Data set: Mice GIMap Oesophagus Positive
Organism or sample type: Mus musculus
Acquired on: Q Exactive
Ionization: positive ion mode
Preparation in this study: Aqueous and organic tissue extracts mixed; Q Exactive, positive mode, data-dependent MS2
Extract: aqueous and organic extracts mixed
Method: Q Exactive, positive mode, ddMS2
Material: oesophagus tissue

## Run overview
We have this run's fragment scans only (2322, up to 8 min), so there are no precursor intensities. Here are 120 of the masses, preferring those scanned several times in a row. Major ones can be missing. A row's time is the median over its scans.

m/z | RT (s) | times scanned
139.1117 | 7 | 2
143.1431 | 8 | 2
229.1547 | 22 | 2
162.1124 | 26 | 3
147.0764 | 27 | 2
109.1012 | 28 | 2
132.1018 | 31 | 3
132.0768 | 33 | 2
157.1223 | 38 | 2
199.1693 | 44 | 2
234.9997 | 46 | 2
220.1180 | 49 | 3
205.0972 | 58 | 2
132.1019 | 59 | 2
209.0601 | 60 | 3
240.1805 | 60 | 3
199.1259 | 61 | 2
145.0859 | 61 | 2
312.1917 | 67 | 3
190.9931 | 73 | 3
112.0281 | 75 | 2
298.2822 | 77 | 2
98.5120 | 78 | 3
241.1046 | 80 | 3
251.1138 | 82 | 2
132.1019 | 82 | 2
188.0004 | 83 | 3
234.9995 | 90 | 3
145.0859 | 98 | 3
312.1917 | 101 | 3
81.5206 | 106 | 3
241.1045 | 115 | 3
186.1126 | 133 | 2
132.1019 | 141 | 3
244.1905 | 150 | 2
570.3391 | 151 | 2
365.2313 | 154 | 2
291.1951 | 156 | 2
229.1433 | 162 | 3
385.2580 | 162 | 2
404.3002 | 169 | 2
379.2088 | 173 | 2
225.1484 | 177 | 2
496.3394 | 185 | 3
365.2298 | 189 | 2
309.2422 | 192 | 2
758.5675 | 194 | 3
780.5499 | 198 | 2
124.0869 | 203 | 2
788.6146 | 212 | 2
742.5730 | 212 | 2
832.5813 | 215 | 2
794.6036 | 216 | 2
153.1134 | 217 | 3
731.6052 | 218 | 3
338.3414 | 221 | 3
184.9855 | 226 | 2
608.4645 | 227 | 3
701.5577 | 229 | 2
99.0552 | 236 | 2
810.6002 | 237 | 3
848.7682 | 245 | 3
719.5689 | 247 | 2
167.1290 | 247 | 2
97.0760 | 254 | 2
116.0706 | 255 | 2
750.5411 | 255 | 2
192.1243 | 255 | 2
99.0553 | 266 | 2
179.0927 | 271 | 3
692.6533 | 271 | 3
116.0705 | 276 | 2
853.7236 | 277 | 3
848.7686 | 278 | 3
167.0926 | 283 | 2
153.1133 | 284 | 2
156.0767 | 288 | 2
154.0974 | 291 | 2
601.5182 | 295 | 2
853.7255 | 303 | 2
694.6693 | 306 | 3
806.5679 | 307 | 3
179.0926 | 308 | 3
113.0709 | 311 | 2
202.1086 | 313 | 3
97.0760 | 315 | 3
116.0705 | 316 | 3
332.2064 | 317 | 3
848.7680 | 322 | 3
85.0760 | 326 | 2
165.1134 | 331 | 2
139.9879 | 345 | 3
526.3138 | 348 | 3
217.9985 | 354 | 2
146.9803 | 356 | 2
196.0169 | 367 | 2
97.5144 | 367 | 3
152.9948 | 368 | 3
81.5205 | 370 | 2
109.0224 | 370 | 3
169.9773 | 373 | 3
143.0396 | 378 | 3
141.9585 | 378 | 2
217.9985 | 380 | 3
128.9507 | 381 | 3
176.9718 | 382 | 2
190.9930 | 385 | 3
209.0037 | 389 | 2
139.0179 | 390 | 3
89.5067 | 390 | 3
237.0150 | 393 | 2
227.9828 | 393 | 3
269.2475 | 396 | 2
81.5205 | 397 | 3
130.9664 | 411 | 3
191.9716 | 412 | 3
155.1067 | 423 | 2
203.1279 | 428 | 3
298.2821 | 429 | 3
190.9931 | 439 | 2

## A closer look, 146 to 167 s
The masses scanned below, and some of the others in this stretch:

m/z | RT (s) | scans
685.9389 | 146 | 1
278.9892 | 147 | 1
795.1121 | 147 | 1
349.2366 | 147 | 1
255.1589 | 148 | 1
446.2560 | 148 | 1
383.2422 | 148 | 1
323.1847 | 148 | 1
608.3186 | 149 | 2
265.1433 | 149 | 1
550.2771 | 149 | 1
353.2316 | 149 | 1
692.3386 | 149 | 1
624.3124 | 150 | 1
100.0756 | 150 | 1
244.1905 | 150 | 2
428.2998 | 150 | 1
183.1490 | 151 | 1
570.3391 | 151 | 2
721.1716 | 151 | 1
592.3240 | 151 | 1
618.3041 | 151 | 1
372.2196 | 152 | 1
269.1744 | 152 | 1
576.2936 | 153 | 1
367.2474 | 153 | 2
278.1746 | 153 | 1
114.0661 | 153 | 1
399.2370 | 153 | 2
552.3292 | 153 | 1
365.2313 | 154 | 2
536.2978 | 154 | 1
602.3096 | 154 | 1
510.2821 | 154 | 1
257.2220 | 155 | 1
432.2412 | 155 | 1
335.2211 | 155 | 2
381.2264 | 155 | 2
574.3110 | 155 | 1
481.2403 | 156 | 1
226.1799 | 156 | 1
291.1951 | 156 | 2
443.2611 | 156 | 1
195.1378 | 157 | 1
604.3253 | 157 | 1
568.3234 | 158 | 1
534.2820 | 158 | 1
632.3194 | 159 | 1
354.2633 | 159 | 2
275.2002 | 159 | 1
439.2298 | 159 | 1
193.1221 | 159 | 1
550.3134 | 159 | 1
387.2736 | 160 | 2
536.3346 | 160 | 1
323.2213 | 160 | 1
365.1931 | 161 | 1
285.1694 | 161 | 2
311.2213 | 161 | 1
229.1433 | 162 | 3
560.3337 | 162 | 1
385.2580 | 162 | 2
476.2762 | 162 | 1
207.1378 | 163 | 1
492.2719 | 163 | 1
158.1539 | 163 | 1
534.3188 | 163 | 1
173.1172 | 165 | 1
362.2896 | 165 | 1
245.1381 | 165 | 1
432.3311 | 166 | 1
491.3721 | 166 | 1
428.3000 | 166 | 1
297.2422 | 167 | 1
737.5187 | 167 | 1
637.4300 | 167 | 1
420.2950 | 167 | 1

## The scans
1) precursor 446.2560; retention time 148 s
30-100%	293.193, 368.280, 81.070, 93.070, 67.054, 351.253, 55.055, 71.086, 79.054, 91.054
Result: Tentative formulas, best first: C22H40NO6S+, score 0.49. Low-mass fragments fit 93.070 C7H9+, 91.054 C7H7+, 81.070 C6H9+, 79.054 C6H7+, 71.086 C5H11+, 67.054 C5H7+, 55.055 C4H7+.

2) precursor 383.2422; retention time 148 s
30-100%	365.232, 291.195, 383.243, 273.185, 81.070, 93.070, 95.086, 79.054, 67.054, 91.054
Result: Tentative composition C21H35O6+. Estimated probability 0.53.
Assigned peaks:
  m/z 67.054 C5H7+
  m/z 79.054 C6H7+
  m/z 81.070 C6H9+
  m/z 91.054 C7H7+
  m/z 93.070 C7H9+
  m/z 95.086 C7H11+
  m/z 273.185 C18H25O2+
  m/z 291.195 C18H27O3+ loss of C3H8O3
  m/z 365.232 C21H33O5+ loss of H2O
  m/z 383.243 C21H35O6+ precursor

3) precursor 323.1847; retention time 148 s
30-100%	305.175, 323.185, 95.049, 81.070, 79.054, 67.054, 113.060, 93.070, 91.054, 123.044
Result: Ion formula C18H27O5+; adduct and structure open. Estimated probability 0.99.
Assigned peaks:
  m/z 67.054 C5H7+
  m/z 79.054 C6H7+
  m/z 81.070 C6H9+
  m/z 91.054 C7H7+
  m/z 93.070 C7H9+
  m/z 95.049 C6H7O+
  m/z 113.060 C6H9O2+
  m/z 123.044 C7H7O2+
  m/z 305.175 C18H25O4+ loss of H2O
  m/z 323.185 C18H27O5+ precursor

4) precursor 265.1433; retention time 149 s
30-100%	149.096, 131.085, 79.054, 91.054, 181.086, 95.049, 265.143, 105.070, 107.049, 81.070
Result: Ion formula C15H21O4+; adduct and structure open. Estimated probability 0.99.
Assigned peaks:
  m/z 79.054 C6H7+ loss of C9H14O4
  m/z 81.070 C6H9+ loss of C9H12O4
  m/z 91.054 C7H7+ loss of C8H14O4
  m/z 95.049 C6H7O+ loss of C9H14O3
  m/z 105.070 C8H9+ loss of C7H12O4
  m/z 107.049 C7H7O+ loss of C8H14O3
  m/z 131.085 C10H11+ loss of C5H10O4
  m/z 149.096 C10H13O+ loss of C5H8O3
  m/z 181.086 C10H13O3+ loss of C5H8O
  m/z 265.143 C15H21O4+ precursor

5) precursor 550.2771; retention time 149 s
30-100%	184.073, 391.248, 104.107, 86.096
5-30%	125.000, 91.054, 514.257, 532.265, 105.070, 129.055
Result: Tentative formulas, best first: C25H45NO10P+, score 0.70; C30H41NNaO7+, score 0.28. The first would be C25H44NO10P as [M+H]+. Under C25H45NO10P+: assigned product ions: 532.265 C25H43NO9P+, 514.257 C25H41NO8P+, 391.248 C23H35O5+, 184.073 C5H15NO4P+, 129.055 C6H9O3+, 125.000 C2H6O4P+, 105.070 C8H9+, 104.107 C5H14NO+, 91.054 C7H7+, 86.096 C5H12N+. Losses from the precursor: 2 H2O to 514.257.

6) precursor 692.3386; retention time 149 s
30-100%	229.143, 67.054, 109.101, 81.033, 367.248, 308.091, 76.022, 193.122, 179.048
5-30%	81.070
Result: Low-mass fragments fit 109.101 C8H13+, 81.070 C6H9+, 81.033 C5H5O+, 67.054 C5H7+.

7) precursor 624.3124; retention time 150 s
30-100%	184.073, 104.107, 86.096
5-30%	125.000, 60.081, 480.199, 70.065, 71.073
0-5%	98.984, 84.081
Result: Tentative composition C28H51NO12P+. Estimated probability 0.67.
Assigned peaks:
  m/z 60.081 C3H10N+
  m/z 70.065 C4H8N+
  m/z 86.096 C5H12N+
  m/z 98.984 H4O4P+
  m/z 104.107 C5H14NO+
  m/z 125.000 C2H6O4P+
  m/z 184.073 C5H15NO4P+
  m/z 480.199 C20H35NO10P+ loss of C8H16O2

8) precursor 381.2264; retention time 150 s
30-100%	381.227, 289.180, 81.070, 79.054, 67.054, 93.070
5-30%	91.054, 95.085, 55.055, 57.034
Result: Tentative composition C21H33O6+. Estimated probability 0.78.
Assigned peaks:
  m/z 55.055 C4H7+
  m/z 57.034 C3H5O+
  m/z 67.054 C5H7+
  m/z 79.054 C6H7+
  m/z 81.070 C6H9+
  m/z 91.054 C7H7+
  m/z 93.070 C7H9+
  m/z 95.085 C7H11+
  m/z 289.180 C18H25O3+ loss of C3H8O3
  m/z 381.227 C21H33O6+ precursor

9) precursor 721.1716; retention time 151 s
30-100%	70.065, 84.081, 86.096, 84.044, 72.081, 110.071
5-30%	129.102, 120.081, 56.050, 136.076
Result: Level 4: C23H36N4O20S | [M+H]+.
Assigned peaks:
  m/z 56.050 C3H6N+
  m/z 70.065 C4H8N+
  m/z 72.081 C4H10N+
  m/z 84.044 C4H6NO+
  m/z 84.081 C5H10N+
  m/z 86.096 C5H12N+
  m/z 110.071 C5H8N3+
  m/z 120.081 C8H10N+
  m/z 129.102 C6H13N2O+
  m/z 136.076 C8H10NO+

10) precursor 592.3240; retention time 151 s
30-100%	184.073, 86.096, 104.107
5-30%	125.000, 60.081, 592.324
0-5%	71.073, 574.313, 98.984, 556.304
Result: Tentatively 2-(prostaglandin H2)-glycero-3-phosphocholine, CCCCCC(O)C=CC1C2CC(OO2)C1CC=CCCCC(=O)OC(CO)COP(=O)([O-])OCC[N+](C)(C)C or a related isomer (C28H50NO10P, [M+H]+). Estimated probability 0.52. Likely class: Fatty Acyls.
Assigned peaks:
  m/z 60.081 C3H10N+
  m/z 86.096 C5H12N+
  m/z 98.984 H4O4P+
  m/z 104.107 C5H14NO+
  m/z 125.000 C2H6O4P+
  m/z 184.073 C5H15NO4P+
  m/z 574.313 C28H49NO9P+ loss of H2O
  m/z 592.324 C28H51NO10P+ precursor
Ranked candidates for C28H50NO10P [M+H]+:
  2-(prostaglandin H2)-glycero-3-phosphocholine, CCCCCC(O)C=CC1C2CC(OO2)C1CC=CCCCC(=O)OC(CO)COP(=O)([O-])OCC[N+](C)(C)C (17%)
  2-(prostaglandin E2)-glycero-3-phosphocholine, CCCCCC(O)C=CC1C(O)CC(=O)C1CC=CCCCC(=O)OC(CO)COP(=O)([O-])OCC[N+](C)(C)C (12%)
  not listed (71%)

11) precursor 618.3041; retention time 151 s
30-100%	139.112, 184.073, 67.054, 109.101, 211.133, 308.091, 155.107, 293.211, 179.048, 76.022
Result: Tentative formulas, best first: C28H48N3O10S+, score 0.11. Low-mass fragments fit 155.107 C9H15O2+, 139.112 C9H15O+, 109.101 C8H13+, 67.054 C5H7+.

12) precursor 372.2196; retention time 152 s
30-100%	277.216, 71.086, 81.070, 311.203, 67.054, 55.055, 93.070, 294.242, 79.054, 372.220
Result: Tentative formulas, best first: C19H34NO4S+, score 0.86. The first would be C19H33NO4S as [M+H]+. Under C19H34NO4S+: fragments: 311.203 C18H31O2S+, 294.242 C18H32NO2+, 277.216 C18H29O2+, 93.070 C7H9+, 81.070 C6H9+, 79.054 C6H7+, 71.086 C5H11+, 67.054 C5H7+, 55.055 C4H7+.

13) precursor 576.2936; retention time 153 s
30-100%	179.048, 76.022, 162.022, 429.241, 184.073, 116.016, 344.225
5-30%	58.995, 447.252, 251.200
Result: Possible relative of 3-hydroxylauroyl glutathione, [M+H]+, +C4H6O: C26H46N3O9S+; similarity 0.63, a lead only. Tentative formulas, best first: C26H46N3O9S+, score 0.25. Losses from the precursor: C5H7NO3 to 447.252.

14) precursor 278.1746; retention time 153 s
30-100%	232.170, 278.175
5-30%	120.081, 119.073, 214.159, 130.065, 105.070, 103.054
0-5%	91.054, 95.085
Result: Likely formula C16H23NO3 ([M+H]+, ion C16H24NO3+). Estimated probability 0.99.
Assigned peaks:
  m/z 91.054 C7H7+ loss of C9H17NO3
  m/z 95.085 C7H11+ loss of C9H13NO3
  m/z 103.054 C8H7+ loss of C8H17NO3
  m/z 105.070 C8H9+ loss of C8H15NO3
  m/z 119.073 C8H9N+•
  m/z 120.081 C8H10N+ loss of C8H14O3
  m/z 130.065 C9H8N+ loss of C7H16O3
  m/z 214.159 C15H20N+ loss of CH2O2 + H2O
  m/z 232.170 C15H22NO+ loss of CH2O2
  m/z 278.175 C16H24NO3+ precursor
Ranked candidates for C16H23NO3 [M+H]+:
  CCCCCC(=O)CNC(Cc1ccccc1)C(=O)O (in silico) (18%)
  not listed (82%)

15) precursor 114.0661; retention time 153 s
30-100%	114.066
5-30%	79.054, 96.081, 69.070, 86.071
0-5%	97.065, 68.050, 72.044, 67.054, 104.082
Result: Ion formula C4H8N3O+; adduct and structure open. This scan alone may not settle the call.

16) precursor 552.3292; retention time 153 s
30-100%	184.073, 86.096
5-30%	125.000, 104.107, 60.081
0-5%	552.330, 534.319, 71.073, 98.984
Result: Tentatively the lipid LPC 18:2;O2 (C26H50NO9P, [M+H]+). Estimated probability 0.90.
Assigned peaks:
  m/z 60.081 C3H10N+
  m/z 86.096 C5H12N+
  m/z 104.107 C5H14NO+
  m/z 125.000 C2H6O4P+
  m/z 184.073 C5H15NO4P+
  m/z 552.330 C26H51NO9P+ precursor

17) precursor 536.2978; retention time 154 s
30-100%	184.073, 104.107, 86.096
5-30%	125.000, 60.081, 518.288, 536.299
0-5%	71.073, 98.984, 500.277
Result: Tentative formulas, best first: C25H47NO9P+, score 0.67; C27H47KNO7+, score 0.17; C30H43NNaO6+, score 0.15. The first would be C25H46NO9P as [M+H]+. Under C25H47NO9P+: fragments: 518.288 C25H45NO8P+, 184.073 C5H15NO4P+, 125.000 C2H6O4P+, 104.107 C5H14NO+, 86.096 C5H12N+, 60.081 C3H10N+.

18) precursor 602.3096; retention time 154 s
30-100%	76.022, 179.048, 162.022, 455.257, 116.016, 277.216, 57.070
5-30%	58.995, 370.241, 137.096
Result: Likely formula C28H47N3O9S ([M+H]+, ion C28H48N3O9S+). Estimated probability 0.79.
Assigned peaks:
  m/z 57.070 C4H9+
  m/z 58.995 C2H3S+
  m/z 76.022 C2H6NS+
  m/z 116.016 C4H6NOS+
  m/z 137.096 C9H13O+
  m/z 162.022 C5H8NO3S+
  m/z 277.216 C18H29O2+
  m/z 370.241 C20H36NO3S+
  m/z 455.257 C23H39N2O5S+ loss of C5H9NO4

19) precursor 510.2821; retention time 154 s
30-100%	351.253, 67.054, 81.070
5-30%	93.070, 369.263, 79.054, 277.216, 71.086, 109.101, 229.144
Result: Tentative composition C23H45NO9P+. Another ion of the same compound would help confirm this. Estimated probability 0.55.
Assigned peaks:
  m/z 67.054 C5H7+
  m/z 71.086 C5H11+
  m/z 79.054 C6H7+
  m/z 81.070 C6H9+
  m/z 93.070 C7H9+
  m/z 109.101 C8H13+
  m/z 229.144 C12H21O4+
  m/z 277.216 C18H29O2+
  m/z 351.253 C21H35O4+
  m/z 369.263 C21H37O5+ loss of C2H8NO4P

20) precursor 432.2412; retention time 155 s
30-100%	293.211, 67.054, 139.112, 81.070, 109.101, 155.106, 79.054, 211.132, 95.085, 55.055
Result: Tentative formulas, best first: C21H38NO6S+, score 0.85. Under C21H38NO6S+: assigned ions: 293.211 C18H29O3+, 211.132 C12H19O3+, 155.106 C9H15O2+, 139.112 C9H15O+, 109.101 C8H13+, 95.085 C7H11+, 81.070 C6H9+, 79.054 C6H7+, 67.054 C5H7+, 55.055 C4H7+.

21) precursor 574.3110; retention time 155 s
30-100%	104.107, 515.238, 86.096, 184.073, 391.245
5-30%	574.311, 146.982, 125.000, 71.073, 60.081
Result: Comes out with scan 16, and together they fit one molecule, C26H50NO9P, as [M+H]+ there and [M+Na]+ here. Tentatively the lipid LPC 18:2;O2 (C26H50NO9P, [M+Na]+). This scan alone may not settle the call. Estimated probability 0.74.
Assigned peaks:
  m/z 60.081 C3H10N+
  m/z 86.096 C5H12N+
  m/z 104.107 C5H14NO+
  m/z 146.982 C2H5NaO4P+
  m/z 391.245 C21H36NaO5+ loss of C5H14NO4P
  m/z 515.238 C23H41NaO9P+ loss of C3H9N
  m/z 574.311 C26H50NNaO9P+ precursor

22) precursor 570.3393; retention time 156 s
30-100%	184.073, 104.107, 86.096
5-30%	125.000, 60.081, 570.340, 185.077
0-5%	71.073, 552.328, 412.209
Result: Tentatively the lipid LPC 18:1;O3 (C26H52NO10P, [M+H]+). This scan alone may not settle the call. Estimated probability 0.76.
Assigned peaks:
  m/z 60.081 C3H10N+
  m/z 86.096 C5H12N+
  m/z 104.107 C5H14NO+
  m/z 125.000 C2H6O4P+
  m/z 184.073 C5H15NO4P+
  m/z 412.209 C17H35NO8P+ loss of C9H18O2
  m/z 552.328 C26H51NO9P+ loss of H2O
  m/z 570.340 C26H53NO10P+ precursor

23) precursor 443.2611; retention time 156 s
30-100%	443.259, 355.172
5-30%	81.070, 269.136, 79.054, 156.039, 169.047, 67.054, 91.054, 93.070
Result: Tentative composition C21H40NaO8+. Another ion of the same compound would help confirm this. Estimated probability 0.71.
Assigned peaks:
  m/z 67.054 C5H7+
  m/z 79.054 C6H7+
  m/z 81.070 C6H9+
  m/z 91.054 C7H7+
  m/z 93.070 C7H9+
  m/z 169.047 C6H10NaO4+
  m/z 269.136 C12H22NaO5+ loss of C9H18O3
  m/z 355.172 C16H28NaO7+ loss of C5H12O
  m/z 443.259 C21H40NaO8+ precursor

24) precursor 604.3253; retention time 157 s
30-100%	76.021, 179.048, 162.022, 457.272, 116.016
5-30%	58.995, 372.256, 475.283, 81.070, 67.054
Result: Likely formula C28H49N3O9S ([M+H]+, ion C28H50N3O9S+). Estimated probability 0.80.
Assigned peaks:
  m/z 58.995 C2H3S+
  m/z 67.054 C5H7+
  m/z 76.021 C2H6NS+
  m/z 81.070 C6H9+
  m/z 116.016 C4H6NOS+
  m/z 162.022 C5H8NO3S+
  m/z 372.256 C20H38NO3S+
  m/z 457.272 C23H41N2O5S+ loss of C5H9NO4
  m/z 475.283 C23H43N2O6S+ loss of C5H7NO3

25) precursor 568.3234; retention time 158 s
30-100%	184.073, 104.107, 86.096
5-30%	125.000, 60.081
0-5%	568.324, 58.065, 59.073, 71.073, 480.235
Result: Tentatively the lipid PC 18:1;O2 (C26H50NO10P, [M+H]+). Estimated probability 0.67.
Assigned peaks:
  m/z 60.081 C3H10N+
  m/z 86.096 C5H12N+
  m/z 104.107 C5H14NO+
  m/z 125.000 C2H6O4P+
  m/z 184.073 C5H15NO4P+
  m/z 568.324 C26H51NO10P+ precursor

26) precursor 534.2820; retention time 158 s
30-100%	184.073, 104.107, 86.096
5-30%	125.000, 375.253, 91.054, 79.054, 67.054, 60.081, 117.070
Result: Tentative formulas, best first: C25H45NO9P+, score 0.86; C30H41NNaO6+, score 0.10. The first would be C25H44NO9P as [M+H]+. Under C25H45NO9P+: assigned product ions: 375.253 C23H35O4+, 184.073 C5H15NO4P+, 125.000 C2H6O4P+, 117.070 C9H9+, 104.107 C5H14NO+, 91.054 C7H7+, 86.096 C5H12N+, 79.054 C6H7+, 67.054 C5H7+, 60.081 C3H10N+.

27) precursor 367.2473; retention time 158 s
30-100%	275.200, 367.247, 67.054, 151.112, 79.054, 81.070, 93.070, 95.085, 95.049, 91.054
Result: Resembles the [M+H-H2O]+ spectrum of FA 18:2;O3 (m/z 311.2217); the precursor differs by +C3H4O. Ion formula C21H35O5+. The scaffold is a hypothesis.
Assigned peaks:
  m/z 67.054 C5H7+
  m/z 79.054 C6H7+
  m/z 81.070 C6H9+
  m/z 91.054 C7H7+
  m/z 93.070 C7H9+
  m/z 95.049 C6H7O+
  m/z 95.085 C7H11+
  m/z 151.112 C10H15O+
  m/z 275.200 C18H27O2+ loss of C3H8O3
  m/z 367.247 C21H35O5+ precursor

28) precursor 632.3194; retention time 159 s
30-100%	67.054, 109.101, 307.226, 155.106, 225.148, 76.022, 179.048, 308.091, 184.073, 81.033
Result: Low-mass fragments fit 155.106 C9H15O2+, 109.101 C8H13+, 81.033 C5H5O+, 67.054 C5H7+.

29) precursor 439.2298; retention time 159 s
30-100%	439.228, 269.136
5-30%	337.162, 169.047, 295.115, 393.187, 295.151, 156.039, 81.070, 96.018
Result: Likely formula C21H36O8 ([M+Na]+, ion C21H36NaO8+). Estimated probability 0.93.
Assigned peaks:
  m/z 81.070 C6H9+
  m/z 169.047 C6H10NaO4+
  m/z 269.136 C12H22NaO5+ loss of C9H14O3
  m/z 295.115 C13H20NaO6+ loss of C8H16O2
  m/z 295.151 C14H24NaO5+ loss of C7H12O3
  m/z 337.162 C16H26NaO6+ loss of C5H10O2
  m/z 393.187 C19H30NaO7+ loss of C2H6O
  m/z 439.228 C21H36NaO8+ precursor

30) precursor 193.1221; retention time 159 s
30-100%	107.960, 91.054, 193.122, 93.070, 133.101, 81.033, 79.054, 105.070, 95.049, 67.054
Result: Ion formula C12H17O2+; adduct and structure open. Estimated probability 1.00.
Assigned peaks:
  m/z 67.054 C5H7+ loss of C7H10O2
  m/z 79.054 C6H7+ loss of C6H10O2
  m/z 81.033 C5H5O+ loss of C7H12O
  m/z 91.054 C7H7+ loss of C5H10O2
  m/z 93.070 C7H9+ loss of C5H8O2
  m/z 95.049 C6H7O+ loss of C6H10O
  m/z 105.070 C8H9+ loss of C4H8O2
  m/z 133.101 C10H13+ loss of C2H4O2
  m/z 193.122 C12H17O2+ precursor

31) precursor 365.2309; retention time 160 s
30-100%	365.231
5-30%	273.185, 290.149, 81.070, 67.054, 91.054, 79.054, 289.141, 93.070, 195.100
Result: Tentative composition C21H33O5+. This scan alone may not settle the call. Estimated probability 0.74.
Assigned peaks:
  m/z 67.054 C5H7+
  m/z 79.054 C6H7+
  m/z 81.070 C6H9+
  m/z 91.054 C7H7+
  m/z 93.070 C7H9+
  m/z 273.185 C18H25O2+ loss of C3H8O3
  m/z 365.231 C21H33O5+ precursor

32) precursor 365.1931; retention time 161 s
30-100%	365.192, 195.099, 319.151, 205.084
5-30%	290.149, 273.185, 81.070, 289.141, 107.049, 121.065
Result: Likely formula C18H30O6 ([M+Na]+, ion C18H30NaO6+). Estimated probability 0.99.
Assigned peaks:
  m/z 81.070 C6H9+
  m/z 107.049 C7H7O+
  m/z 121.065 C8H9O+
  m/z 195.099 C9H16NaO3+ loss of C9H14O3
  m/z 205.084 C10H14NaO3+ loss of C8H16O3
  m/z 273.185 C18H25O2+
  m/z 289.141 C15H22NaO4+ loss of C3H8O2
  m/z 290.149 C15H23NaO4+•
  m/z 319.151 C16H24NaO5+ loss of C2H6O
  m/z 365.192 C18H30NaO6+ precursor

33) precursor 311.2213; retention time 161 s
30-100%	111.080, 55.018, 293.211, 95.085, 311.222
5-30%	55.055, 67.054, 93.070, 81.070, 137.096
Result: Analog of FA 18:2;O; mass difference +13.9793, +O -H2. Likely C18H30O4, observed as [M+H]+. The formula is firmer than the structure.
Assigned peaks:
  m/z 55.018 C3H3O+
  m/z 55.055 C4H7+
  m/z 67.054 C5H7+
  m/z 81.070 C6H9+
  m/z 93.070 C7H9+
  m/z 95.085 C7H11+
  m/z 111.080 C7H11O+
  m/z 137.096 C9H13O+ loss of C9H18O3
  m/z 293.211 C18H29O3+ loss of H2O
  m/z 311.222 C18H31O4+ precursor

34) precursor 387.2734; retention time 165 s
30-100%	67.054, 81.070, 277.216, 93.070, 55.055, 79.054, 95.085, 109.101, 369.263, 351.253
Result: Likely formula C21H38O6 ([M+H]+, ion C21H39O6+). Estimated probability 0.75.
Assigned peaks:
  m/z 55.055 C4H7+
  m/z 67.054 C5H7+
  m/z 79.054 C6H7+
  m/z 81.070 C6H9+
  m/z 93.070 C7H9+
  m/z 95.085 C7H11+
  m/z 109.101 C8H13+
  m/z 277.216 C18H29O2+
  m/z 351.253 C21H35O4+ loss of 2 H2O
  m/z 369.263 C21H37O5+ loss of H2O

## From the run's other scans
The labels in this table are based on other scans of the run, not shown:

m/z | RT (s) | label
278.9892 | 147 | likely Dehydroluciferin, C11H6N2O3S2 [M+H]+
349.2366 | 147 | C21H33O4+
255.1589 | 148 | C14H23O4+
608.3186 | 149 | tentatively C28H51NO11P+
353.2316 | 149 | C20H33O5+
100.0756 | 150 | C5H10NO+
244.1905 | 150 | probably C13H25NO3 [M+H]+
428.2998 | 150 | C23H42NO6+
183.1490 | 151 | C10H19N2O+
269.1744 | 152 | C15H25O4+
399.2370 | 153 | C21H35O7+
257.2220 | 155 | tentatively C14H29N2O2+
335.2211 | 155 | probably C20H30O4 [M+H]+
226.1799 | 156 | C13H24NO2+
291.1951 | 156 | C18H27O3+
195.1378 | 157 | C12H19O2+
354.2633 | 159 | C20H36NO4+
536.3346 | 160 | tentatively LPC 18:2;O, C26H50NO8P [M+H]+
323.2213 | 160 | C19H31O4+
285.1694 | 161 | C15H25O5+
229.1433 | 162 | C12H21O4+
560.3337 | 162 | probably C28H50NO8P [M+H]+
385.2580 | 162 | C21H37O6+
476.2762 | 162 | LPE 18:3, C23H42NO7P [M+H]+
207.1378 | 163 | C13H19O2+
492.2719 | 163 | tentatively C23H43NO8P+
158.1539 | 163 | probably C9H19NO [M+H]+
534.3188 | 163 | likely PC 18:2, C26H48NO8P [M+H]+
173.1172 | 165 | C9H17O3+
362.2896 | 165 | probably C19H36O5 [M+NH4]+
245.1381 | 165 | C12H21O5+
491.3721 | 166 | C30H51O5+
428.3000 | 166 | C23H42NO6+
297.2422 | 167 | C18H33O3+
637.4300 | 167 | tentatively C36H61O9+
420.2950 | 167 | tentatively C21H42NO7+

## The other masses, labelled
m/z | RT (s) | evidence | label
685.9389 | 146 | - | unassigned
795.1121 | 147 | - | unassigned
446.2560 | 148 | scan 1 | unassigned
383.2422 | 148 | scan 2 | tentatively C21H35O6+
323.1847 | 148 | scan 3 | C18H27O5+
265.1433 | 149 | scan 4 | C15H21O4+
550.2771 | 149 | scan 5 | unassigned
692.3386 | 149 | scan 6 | unassigned
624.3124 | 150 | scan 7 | tentatively C28H51NO12P+
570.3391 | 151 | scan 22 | tentatively LPC 18:1;O3, C26H52NO10P [M+H]+
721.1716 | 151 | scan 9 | probably C23H36N4O20S [M+H]+
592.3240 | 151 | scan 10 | tentatively 2-(prostaglandin H2)-glycero-3-phosphocholine or an isomer, C28H50NO10P [M+H]+
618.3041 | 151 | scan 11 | unassigned
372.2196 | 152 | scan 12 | unassigned
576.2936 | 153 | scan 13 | unassigned
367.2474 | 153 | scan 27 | C21H35O5+
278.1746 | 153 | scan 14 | probably C16H23NO3 [M+H]+
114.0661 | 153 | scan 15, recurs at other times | probably C4H8N3O+ (perhaps background, or a peak's tail)
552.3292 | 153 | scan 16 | tentatively LPC 18:2;O2, C26H50NO9P [M+H]+
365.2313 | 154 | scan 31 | tentatively C21H33O5+
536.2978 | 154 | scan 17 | unassigned
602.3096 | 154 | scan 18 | probably C28H47N3O9S [M+H]+
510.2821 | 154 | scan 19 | tentatively C23H45NO9P+
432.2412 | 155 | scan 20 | unassigned
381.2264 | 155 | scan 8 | tentatively C21H33O6+
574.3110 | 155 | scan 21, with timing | probably [M+Na]+ of the molecule that gives 552.3292 (tentatively LPC 18:2;O2)
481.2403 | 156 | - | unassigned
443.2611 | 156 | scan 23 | tentatively C21H40NaO8+
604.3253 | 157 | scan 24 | probably C28H49N3O9S [M+H]+
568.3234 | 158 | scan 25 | tentatively PC 18:1;O2, C26H50NO10P [M+H]+
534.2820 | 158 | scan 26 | unassigned
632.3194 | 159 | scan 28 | unassigned
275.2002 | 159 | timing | probably [M+H-2H2O]+ of the molecule that gives 311.2213 (C18H30O4)
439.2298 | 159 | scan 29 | probably C21H36O8 [M+Na]+
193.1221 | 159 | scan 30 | C12H17O2+
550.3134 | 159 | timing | probably [M+H-H2O]+ of the molecule that gives 568.3234 (tentatively PC 18:1;O2)
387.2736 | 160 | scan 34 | probably C21H38O6 [M+H]+
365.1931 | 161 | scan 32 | probably C18H30O6 [M+Na]+
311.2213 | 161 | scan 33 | probably C18H30O4 [M+H]+
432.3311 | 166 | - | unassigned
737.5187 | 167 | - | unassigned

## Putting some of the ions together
- At 153 s, 2 masses probably come from one molecule, tentatively LPC 18:2;O2 (C26H50NO9P): 552.3292 [M+H]+ and 574.3110 [M+Na]+.
- At 158 s, 2 masses probably come from one molecule, tentatively PC 18:1;O2 (C26H50NO10P): 568.3234 [M+H]+ and 550.3134 [M+H-H2O]+.
- At 161 s, 2 masses probably come from one molecule, C18H30O4: 311.2213 [M+H]+ and 275.2002 [M+H-2H2O]+.